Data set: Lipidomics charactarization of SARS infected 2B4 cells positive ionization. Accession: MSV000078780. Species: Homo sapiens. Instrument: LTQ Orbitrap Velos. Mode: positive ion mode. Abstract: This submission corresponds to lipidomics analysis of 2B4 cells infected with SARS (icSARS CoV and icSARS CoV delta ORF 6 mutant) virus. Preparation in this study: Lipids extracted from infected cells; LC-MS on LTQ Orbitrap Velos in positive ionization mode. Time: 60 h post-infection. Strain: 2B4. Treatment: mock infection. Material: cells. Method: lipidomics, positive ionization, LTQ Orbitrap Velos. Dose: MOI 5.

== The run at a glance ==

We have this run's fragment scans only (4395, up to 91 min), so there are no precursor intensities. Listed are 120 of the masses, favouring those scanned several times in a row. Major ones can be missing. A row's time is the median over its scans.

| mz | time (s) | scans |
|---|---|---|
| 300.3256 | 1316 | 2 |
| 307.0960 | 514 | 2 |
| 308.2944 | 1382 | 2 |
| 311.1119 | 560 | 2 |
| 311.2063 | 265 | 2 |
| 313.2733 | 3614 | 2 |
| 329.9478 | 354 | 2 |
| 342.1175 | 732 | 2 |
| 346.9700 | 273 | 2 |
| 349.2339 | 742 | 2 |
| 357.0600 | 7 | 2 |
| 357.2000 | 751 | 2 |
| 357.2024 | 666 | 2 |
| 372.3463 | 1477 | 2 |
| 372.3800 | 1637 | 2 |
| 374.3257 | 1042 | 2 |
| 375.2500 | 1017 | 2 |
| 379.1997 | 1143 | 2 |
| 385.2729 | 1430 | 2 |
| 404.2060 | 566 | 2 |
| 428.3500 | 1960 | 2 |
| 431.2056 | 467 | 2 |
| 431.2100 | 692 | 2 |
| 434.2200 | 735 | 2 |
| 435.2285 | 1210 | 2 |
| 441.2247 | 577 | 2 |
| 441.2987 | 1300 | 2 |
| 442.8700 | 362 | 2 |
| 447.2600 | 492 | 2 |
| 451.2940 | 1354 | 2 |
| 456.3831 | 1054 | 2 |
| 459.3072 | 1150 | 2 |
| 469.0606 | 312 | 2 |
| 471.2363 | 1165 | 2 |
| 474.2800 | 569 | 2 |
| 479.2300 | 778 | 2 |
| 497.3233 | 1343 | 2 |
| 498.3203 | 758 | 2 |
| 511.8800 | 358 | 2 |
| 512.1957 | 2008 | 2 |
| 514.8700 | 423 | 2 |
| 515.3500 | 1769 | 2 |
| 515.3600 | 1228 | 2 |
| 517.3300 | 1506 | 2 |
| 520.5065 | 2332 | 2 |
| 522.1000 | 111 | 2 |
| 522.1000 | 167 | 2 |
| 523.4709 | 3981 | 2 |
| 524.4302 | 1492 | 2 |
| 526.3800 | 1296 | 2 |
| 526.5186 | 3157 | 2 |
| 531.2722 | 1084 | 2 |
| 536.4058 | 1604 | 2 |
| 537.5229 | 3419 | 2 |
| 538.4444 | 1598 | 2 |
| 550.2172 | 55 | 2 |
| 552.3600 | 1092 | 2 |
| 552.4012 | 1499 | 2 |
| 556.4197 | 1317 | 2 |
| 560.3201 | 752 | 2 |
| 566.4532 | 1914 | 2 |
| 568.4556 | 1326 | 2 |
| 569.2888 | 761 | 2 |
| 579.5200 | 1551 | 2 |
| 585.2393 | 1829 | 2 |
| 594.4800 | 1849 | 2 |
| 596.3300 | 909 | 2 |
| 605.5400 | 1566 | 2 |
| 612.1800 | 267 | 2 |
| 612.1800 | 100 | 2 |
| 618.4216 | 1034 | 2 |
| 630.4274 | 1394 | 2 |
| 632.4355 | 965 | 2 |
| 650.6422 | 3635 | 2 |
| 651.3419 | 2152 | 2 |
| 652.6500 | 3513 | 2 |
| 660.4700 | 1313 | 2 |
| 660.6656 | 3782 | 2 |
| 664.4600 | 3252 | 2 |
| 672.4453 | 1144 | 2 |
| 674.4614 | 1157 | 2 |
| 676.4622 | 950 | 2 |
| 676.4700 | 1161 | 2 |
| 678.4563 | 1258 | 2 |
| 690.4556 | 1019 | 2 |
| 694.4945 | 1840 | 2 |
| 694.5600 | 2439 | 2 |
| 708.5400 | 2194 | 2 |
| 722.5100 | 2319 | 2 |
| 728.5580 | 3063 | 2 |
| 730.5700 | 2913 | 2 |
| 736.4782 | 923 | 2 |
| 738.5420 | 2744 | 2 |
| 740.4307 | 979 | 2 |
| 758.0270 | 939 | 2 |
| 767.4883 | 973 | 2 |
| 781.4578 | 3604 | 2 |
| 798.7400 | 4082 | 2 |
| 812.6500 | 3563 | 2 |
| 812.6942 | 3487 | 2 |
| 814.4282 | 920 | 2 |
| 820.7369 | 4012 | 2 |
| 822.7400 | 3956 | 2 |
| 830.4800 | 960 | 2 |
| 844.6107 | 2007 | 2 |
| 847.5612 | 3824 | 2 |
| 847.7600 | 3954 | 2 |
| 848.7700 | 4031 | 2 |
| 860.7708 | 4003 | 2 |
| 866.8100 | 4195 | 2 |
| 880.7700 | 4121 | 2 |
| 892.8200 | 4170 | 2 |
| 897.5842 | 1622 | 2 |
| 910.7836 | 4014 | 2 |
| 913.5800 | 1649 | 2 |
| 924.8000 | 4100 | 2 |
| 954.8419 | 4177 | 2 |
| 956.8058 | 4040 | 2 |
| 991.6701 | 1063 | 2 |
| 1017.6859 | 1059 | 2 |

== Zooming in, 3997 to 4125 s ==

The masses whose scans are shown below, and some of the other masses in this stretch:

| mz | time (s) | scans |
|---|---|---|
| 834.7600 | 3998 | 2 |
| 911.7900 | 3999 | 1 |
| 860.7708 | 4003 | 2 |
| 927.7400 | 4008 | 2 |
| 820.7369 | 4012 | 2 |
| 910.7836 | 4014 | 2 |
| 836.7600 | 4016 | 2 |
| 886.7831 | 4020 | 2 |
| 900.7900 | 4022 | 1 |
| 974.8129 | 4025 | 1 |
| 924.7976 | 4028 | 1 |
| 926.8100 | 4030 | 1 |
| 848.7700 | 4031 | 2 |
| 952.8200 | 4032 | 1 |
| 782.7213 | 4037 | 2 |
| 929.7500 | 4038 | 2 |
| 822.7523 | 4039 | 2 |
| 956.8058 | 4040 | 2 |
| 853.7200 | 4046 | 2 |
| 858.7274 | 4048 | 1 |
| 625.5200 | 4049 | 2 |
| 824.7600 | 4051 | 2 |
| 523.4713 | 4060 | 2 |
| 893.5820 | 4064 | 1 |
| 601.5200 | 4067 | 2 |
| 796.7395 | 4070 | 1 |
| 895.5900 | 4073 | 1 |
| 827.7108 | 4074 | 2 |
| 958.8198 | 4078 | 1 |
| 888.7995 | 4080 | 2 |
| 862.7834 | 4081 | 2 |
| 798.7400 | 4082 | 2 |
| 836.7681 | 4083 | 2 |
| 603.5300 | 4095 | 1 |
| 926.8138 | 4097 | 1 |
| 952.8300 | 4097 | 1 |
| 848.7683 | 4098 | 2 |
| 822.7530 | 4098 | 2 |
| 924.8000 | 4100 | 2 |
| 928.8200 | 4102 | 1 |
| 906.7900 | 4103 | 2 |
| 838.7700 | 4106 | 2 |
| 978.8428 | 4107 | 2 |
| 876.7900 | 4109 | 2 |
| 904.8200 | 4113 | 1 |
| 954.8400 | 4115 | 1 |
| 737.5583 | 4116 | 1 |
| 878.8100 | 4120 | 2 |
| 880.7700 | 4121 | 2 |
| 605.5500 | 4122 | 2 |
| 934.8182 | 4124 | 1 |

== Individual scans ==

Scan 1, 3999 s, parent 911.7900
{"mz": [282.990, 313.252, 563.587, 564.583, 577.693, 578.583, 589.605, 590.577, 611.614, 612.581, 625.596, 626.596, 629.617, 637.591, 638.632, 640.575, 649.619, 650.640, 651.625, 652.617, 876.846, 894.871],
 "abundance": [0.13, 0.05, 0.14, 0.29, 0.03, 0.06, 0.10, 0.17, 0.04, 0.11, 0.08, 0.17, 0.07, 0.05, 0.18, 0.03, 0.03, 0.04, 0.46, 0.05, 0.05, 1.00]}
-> Ion formula probably C58H104NO6+. Class: Glycerolipids. The selected precursor is its M+1 isotope peak.

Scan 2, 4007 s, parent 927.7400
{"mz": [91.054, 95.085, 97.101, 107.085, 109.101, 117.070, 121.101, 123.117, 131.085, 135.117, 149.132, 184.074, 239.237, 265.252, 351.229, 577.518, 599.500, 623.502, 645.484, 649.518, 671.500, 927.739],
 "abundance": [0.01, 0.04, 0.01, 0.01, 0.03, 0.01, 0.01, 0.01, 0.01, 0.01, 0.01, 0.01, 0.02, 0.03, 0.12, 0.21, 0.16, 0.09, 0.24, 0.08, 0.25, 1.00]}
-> Ion formula probably C59H100NaO6+.
Annotated peaks: m/z 95.085 C7H11+ | m/z 97.101 C7H13+ | m/z 109.101 C8H13+ | m/z 121.101 C9H13+ | m/z 123.117 C9H15+ | m/z 131.085 C10H11+ | m/z 135.117 C10H15+ | m/z 149.132 C11H17+ | m/z 239.237 C16H31O+ | m/z 265.252 C18H33O+ | m/z 351.229 C22H32NaO2+ | m/z 671.500 C43H68NaO4+ | m/z 927.739 C59H100NaO6+ (precursor)

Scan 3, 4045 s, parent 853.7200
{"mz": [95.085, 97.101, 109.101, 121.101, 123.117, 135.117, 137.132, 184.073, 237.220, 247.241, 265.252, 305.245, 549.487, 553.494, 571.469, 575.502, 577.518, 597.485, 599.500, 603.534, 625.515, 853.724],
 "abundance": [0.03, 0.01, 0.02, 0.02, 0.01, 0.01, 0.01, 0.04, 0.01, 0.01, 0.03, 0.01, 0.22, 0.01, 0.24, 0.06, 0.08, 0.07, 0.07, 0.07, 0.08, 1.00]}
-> Ion formula probably C53H98NaO6+.
Annotated peaks: m/z 95.085 C7H11+ | m/z 97.101 C7H13+ | m/z 109.101 C8H13+ | m/z 121.101 C9H13+ | m/z 123.117 C9H15+ | m/z 135.117 C10H15+ | m/z 137.132 C10H17+ | m/z 237.220 C16H29O+ | m/z 265.252 C18H33O+ | m/z 597.485 C37H66NaO4+ | m/z 625.515 C39H70NaO4+ | m/z 853.724 C53H98NaO6+ (precursor)

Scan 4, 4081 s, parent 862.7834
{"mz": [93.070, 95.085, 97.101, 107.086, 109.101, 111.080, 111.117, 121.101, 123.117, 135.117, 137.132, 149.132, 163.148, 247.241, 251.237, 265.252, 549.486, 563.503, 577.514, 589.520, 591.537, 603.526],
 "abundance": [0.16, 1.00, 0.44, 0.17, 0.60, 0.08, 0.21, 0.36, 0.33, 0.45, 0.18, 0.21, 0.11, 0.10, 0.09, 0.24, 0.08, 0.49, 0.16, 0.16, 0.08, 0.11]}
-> Level 3: TG 51:2 | C54H100O6 | [M+NH4]+.
Annotated peaks: m/z 93.070 C7H9+ | m/z 95.085 C7H11+ | m/z 97.101 C7H13+ | m/z 107.086 C8H11+ | m/z 109.101 C8H13+ | m/z 111.080 C7H11O+ | m/z 111.117 C8H15+ | m/z 121.101 C9H13+ | m/z 123.117 C9H15+ | m/z 135.117 C10H15+ | m/z 137.132 C10H17+ | m/z 149.132 C11H17+ | m/z 163.148 C12H19+ | m/z 247.241 C18H31+ | m/z 251.237 C17H31O+ | m/z 265.252 C18H33O+ | m/z 549.486 C35H65O4+ | m/z 563.503 C36H67O4+ | m/z 589.520 C38H69O4+

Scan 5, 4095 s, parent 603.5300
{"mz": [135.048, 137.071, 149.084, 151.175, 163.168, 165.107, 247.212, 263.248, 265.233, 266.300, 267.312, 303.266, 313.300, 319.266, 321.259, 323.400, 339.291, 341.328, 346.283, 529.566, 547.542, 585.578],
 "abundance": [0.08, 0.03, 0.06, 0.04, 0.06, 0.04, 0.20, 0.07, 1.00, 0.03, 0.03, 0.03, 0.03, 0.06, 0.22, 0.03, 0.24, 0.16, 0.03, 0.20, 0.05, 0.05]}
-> Ion formula probably C39H71O4+. A better scan would help confirm this. Much of the strong signal is not assigned to this ion.

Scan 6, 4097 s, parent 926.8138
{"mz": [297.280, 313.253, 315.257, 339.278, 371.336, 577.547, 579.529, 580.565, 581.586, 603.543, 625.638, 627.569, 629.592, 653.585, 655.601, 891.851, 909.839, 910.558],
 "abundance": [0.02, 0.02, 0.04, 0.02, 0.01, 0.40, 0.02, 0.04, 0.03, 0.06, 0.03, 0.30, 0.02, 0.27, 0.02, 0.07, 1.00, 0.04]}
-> Ion formula probably C59H108NO6+. A better scan would help confirm this. Much of the strong signal is not assigned to this ion.

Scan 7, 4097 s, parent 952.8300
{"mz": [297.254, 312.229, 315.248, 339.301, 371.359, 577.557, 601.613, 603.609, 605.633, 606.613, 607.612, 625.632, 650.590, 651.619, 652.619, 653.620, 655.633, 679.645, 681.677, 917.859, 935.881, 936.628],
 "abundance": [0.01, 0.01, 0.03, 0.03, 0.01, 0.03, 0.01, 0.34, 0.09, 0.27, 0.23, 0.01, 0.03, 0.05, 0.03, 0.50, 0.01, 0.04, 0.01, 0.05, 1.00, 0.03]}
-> Ion formula probably C61H110NO6+. A better scan would help confirm this.

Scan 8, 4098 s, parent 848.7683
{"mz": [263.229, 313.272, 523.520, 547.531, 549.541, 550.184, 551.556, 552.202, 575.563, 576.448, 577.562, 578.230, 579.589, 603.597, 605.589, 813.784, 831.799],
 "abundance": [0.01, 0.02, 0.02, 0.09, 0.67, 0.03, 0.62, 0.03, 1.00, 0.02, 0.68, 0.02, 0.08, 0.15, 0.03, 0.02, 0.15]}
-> Ion formula probably C53H102NO6+. A better scan would help confirm this.

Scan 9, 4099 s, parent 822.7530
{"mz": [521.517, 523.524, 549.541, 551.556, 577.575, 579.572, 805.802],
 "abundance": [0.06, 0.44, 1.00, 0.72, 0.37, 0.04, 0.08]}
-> Ion formula probably C51H100NO6+. A better scan would help confirm this.

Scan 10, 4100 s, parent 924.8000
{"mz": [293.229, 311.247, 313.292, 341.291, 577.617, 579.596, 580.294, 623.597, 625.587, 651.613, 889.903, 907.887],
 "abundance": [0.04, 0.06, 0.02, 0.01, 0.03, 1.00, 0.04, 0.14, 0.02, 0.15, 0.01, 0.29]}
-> Composition C59H106NO6+; not identified further. A better scan would help confirm this.
Annotated peaks: m/z 623.597 C40H79O4+

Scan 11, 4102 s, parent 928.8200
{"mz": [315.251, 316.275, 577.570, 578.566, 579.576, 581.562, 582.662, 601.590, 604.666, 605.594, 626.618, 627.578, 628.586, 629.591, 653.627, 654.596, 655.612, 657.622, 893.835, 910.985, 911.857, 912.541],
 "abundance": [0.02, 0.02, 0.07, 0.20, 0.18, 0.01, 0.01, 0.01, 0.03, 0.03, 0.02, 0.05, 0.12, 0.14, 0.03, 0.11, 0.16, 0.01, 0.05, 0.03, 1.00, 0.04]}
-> Ion formula probably C59H108NO6+. The selected precursor is its M+2 isotope peak.

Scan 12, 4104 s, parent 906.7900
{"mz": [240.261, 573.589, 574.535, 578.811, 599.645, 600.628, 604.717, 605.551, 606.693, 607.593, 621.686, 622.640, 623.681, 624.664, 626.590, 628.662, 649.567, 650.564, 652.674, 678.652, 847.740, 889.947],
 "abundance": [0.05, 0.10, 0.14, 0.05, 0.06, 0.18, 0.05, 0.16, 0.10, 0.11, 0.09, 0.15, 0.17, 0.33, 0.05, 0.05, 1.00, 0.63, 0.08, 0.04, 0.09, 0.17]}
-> Ion formula probably C59H104NO5+. This ion alone may not settle the call.

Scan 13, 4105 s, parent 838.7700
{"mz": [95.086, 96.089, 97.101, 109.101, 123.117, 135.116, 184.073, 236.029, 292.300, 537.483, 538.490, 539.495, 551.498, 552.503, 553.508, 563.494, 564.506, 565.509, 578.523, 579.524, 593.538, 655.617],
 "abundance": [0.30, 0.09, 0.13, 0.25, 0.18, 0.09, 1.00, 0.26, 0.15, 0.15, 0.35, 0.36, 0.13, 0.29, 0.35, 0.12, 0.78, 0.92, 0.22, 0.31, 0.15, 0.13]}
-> By mass alone: 135.116 C10H15+, 123.117 C9H15+, 109.101 C8H13+, 97.101 C7H13+, 95.086 C7H11+. No formula scored well. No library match.

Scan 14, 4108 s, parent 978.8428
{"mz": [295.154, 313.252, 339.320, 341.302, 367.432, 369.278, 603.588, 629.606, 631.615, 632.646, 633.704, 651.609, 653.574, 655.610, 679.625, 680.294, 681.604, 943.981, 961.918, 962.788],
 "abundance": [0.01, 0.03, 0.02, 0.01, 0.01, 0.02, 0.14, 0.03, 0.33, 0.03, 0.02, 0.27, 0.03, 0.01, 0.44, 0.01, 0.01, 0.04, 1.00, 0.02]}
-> Ion formula probably C63H112NO6+.
Annotated peaks: m/z 603.588 C44H75+ | m/z 631.615 C46H79+ | m/z 651.609 C45H79O2+ | m/z 679.625 C43H83O5+

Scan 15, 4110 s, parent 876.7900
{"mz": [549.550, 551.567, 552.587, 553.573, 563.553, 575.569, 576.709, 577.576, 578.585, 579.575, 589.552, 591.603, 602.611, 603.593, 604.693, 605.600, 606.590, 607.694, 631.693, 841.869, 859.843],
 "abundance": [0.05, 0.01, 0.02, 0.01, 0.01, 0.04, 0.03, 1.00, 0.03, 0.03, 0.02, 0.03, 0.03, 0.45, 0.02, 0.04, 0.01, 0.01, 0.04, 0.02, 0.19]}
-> Ion formula probably C55H104NO6+. The selected precursor is its M+2 isotope peak.

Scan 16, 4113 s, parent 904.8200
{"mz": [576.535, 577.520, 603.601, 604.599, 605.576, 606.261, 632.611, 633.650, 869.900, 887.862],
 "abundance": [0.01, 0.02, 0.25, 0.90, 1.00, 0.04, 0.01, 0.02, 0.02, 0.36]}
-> Ion formula probably C57H108NO6+. The selected precursor is its M+2 isotope peak.

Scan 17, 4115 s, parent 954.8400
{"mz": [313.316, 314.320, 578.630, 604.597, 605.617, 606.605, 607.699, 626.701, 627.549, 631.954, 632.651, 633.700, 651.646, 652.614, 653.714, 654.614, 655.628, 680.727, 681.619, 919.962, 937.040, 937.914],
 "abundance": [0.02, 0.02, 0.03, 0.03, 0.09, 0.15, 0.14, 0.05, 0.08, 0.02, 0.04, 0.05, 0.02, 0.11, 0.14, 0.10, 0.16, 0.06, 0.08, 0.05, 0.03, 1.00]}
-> Ion formula probably C61H112NO6+. A better scan would help confirm this. Much of the strong signal is not assigned to this ion.

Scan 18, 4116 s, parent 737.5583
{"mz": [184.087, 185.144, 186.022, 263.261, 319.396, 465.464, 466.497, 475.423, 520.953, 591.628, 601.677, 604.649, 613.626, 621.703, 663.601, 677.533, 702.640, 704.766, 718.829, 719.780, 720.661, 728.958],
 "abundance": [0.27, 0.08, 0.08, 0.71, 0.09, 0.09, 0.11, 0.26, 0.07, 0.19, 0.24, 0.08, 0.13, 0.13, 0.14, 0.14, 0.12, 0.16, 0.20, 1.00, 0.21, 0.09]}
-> Ion formula probably C42H78N2O6P+. A better scan would help confirm this.

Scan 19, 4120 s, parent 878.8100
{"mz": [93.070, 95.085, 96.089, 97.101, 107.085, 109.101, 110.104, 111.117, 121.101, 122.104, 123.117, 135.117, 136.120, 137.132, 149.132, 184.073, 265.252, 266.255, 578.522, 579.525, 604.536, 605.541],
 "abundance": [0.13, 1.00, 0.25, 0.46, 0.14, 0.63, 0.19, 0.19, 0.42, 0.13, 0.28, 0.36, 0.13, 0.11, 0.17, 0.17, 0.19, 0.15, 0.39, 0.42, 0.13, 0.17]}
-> Ion formula probably C55H106NO6+.

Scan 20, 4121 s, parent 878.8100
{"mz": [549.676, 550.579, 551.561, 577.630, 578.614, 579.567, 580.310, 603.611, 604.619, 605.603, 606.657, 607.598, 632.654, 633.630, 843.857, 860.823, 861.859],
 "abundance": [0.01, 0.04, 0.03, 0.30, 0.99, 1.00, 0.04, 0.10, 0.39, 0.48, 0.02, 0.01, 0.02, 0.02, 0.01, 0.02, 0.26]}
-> Ion formula probably C55H106NO6+. The selected precursor is its M+2 isotope peak.

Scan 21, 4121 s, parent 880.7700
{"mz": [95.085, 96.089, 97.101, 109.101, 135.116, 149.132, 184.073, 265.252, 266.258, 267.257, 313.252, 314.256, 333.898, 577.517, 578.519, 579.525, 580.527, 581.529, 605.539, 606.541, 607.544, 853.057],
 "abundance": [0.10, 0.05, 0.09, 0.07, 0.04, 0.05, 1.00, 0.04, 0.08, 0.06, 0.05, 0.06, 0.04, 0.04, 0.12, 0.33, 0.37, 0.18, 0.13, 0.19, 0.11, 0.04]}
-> By mass alone: 149.132 C11H17+, 109.101 C8H13+, 97.101 C7H13+, 95.085 C7H11+. No formula scored well. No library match.

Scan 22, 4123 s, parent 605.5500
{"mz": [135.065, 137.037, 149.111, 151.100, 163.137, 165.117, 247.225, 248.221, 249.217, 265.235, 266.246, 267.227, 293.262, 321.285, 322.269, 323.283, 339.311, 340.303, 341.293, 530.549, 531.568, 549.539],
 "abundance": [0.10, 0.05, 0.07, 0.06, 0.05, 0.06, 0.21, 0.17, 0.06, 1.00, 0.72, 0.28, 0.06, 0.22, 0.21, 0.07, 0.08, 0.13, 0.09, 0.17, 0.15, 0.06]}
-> Composition C39H73O4+; not identified further. A better scan would help confirm this. Much of the strong signal is not assigned to this ion.

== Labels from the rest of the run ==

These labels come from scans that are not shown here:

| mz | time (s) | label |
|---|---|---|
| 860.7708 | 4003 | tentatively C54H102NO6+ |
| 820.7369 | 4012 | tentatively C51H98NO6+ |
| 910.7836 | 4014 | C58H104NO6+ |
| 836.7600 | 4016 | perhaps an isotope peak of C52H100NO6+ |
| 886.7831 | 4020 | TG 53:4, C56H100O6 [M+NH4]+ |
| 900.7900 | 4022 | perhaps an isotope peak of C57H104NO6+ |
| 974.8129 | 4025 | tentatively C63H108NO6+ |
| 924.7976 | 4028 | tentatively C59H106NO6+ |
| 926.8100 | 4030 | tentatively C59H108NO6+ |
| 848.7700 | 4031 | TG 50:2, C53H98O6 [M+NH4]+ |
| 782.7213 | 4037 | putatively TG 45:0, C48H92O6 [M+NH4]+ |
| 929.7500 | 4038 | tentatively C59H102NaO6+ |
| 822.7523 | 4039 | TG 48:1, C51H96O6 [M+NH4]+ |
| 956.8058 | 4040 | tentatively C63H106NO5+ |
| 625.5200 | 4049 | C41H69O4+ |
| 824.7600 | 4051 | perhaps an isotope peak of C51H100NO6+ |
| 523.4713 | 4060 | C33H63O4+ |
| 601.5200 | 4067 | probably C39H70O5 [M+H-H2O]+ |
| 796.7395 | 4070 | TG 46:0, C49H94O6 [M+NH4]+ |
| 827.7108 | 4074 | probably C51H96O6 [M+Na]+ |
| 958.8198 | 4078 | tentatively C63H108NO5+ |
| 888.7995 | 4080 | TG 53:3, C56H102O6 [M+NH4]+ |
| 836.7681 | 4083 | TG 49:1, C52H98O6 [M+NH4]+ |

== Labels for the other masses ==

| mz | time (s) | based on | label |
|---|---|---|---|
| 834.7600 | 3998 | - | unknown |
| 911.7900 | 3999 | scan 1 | perhaps an isotope peak of C58H104NO6+ |
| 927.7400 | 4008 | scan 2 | tentatively C59H100NaO6+ |
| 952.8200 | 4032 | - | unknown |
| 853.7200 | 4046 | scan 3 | tentatively C53H98NaO6+ |
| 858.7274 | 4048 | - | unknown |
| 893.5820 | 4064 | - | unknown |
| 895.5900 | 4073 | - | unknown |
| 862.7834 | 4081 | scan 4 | TG 51:2, C54H100O6 [M+NH4]+ |
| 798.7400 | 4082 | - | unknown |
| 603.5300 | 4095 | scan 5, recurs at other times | tentatively C39H71O4+ (the spectrum may be mixed) (perhaps background, or a peak's tail) |
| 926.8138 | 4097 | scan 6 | tentatively C59H108NO6+ (the spectrum may be mixed) |
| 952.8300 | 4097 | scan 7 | tentatively C61H110NO6+ |
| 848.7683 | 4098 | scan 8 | tentatively C53H102NO6+ |
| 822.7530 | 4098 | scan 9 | tentatively C51H100NO6+ |
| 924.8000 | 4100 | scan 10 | probably C59H106NO6+ |
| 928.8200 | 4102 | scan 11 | perhaps an isotope peak of C59H108NO6+ |
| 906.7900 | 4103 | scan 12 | tentatively C59H104NO5+ |
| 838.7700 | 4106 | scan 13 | unknown |
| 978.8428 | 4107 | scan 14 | tentatively C63H112NO6+ |
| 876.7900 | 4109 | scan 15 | perhaps an isotope peak of C55H104NO6+ |
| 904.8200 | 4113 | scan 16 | perhaps an isotope peak of C57H108NO6+ |
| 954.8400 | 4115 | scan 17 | tentatively C61H112NO6+ (the spectrum may be mixed) |
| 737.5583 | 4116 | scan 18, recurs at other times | tentatively C42H78N2O6P+ (perhaps background, or a peak's tail) |
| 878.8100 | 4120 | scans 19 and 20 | perhaps an isotope peak of C55H106NO6+ |
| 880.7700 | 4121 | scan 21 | unknown |
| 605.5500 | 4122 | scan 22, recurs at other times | probably C39H73O4+ (the spectrum may be mixed) (perhaps background, or a peak's tail) |
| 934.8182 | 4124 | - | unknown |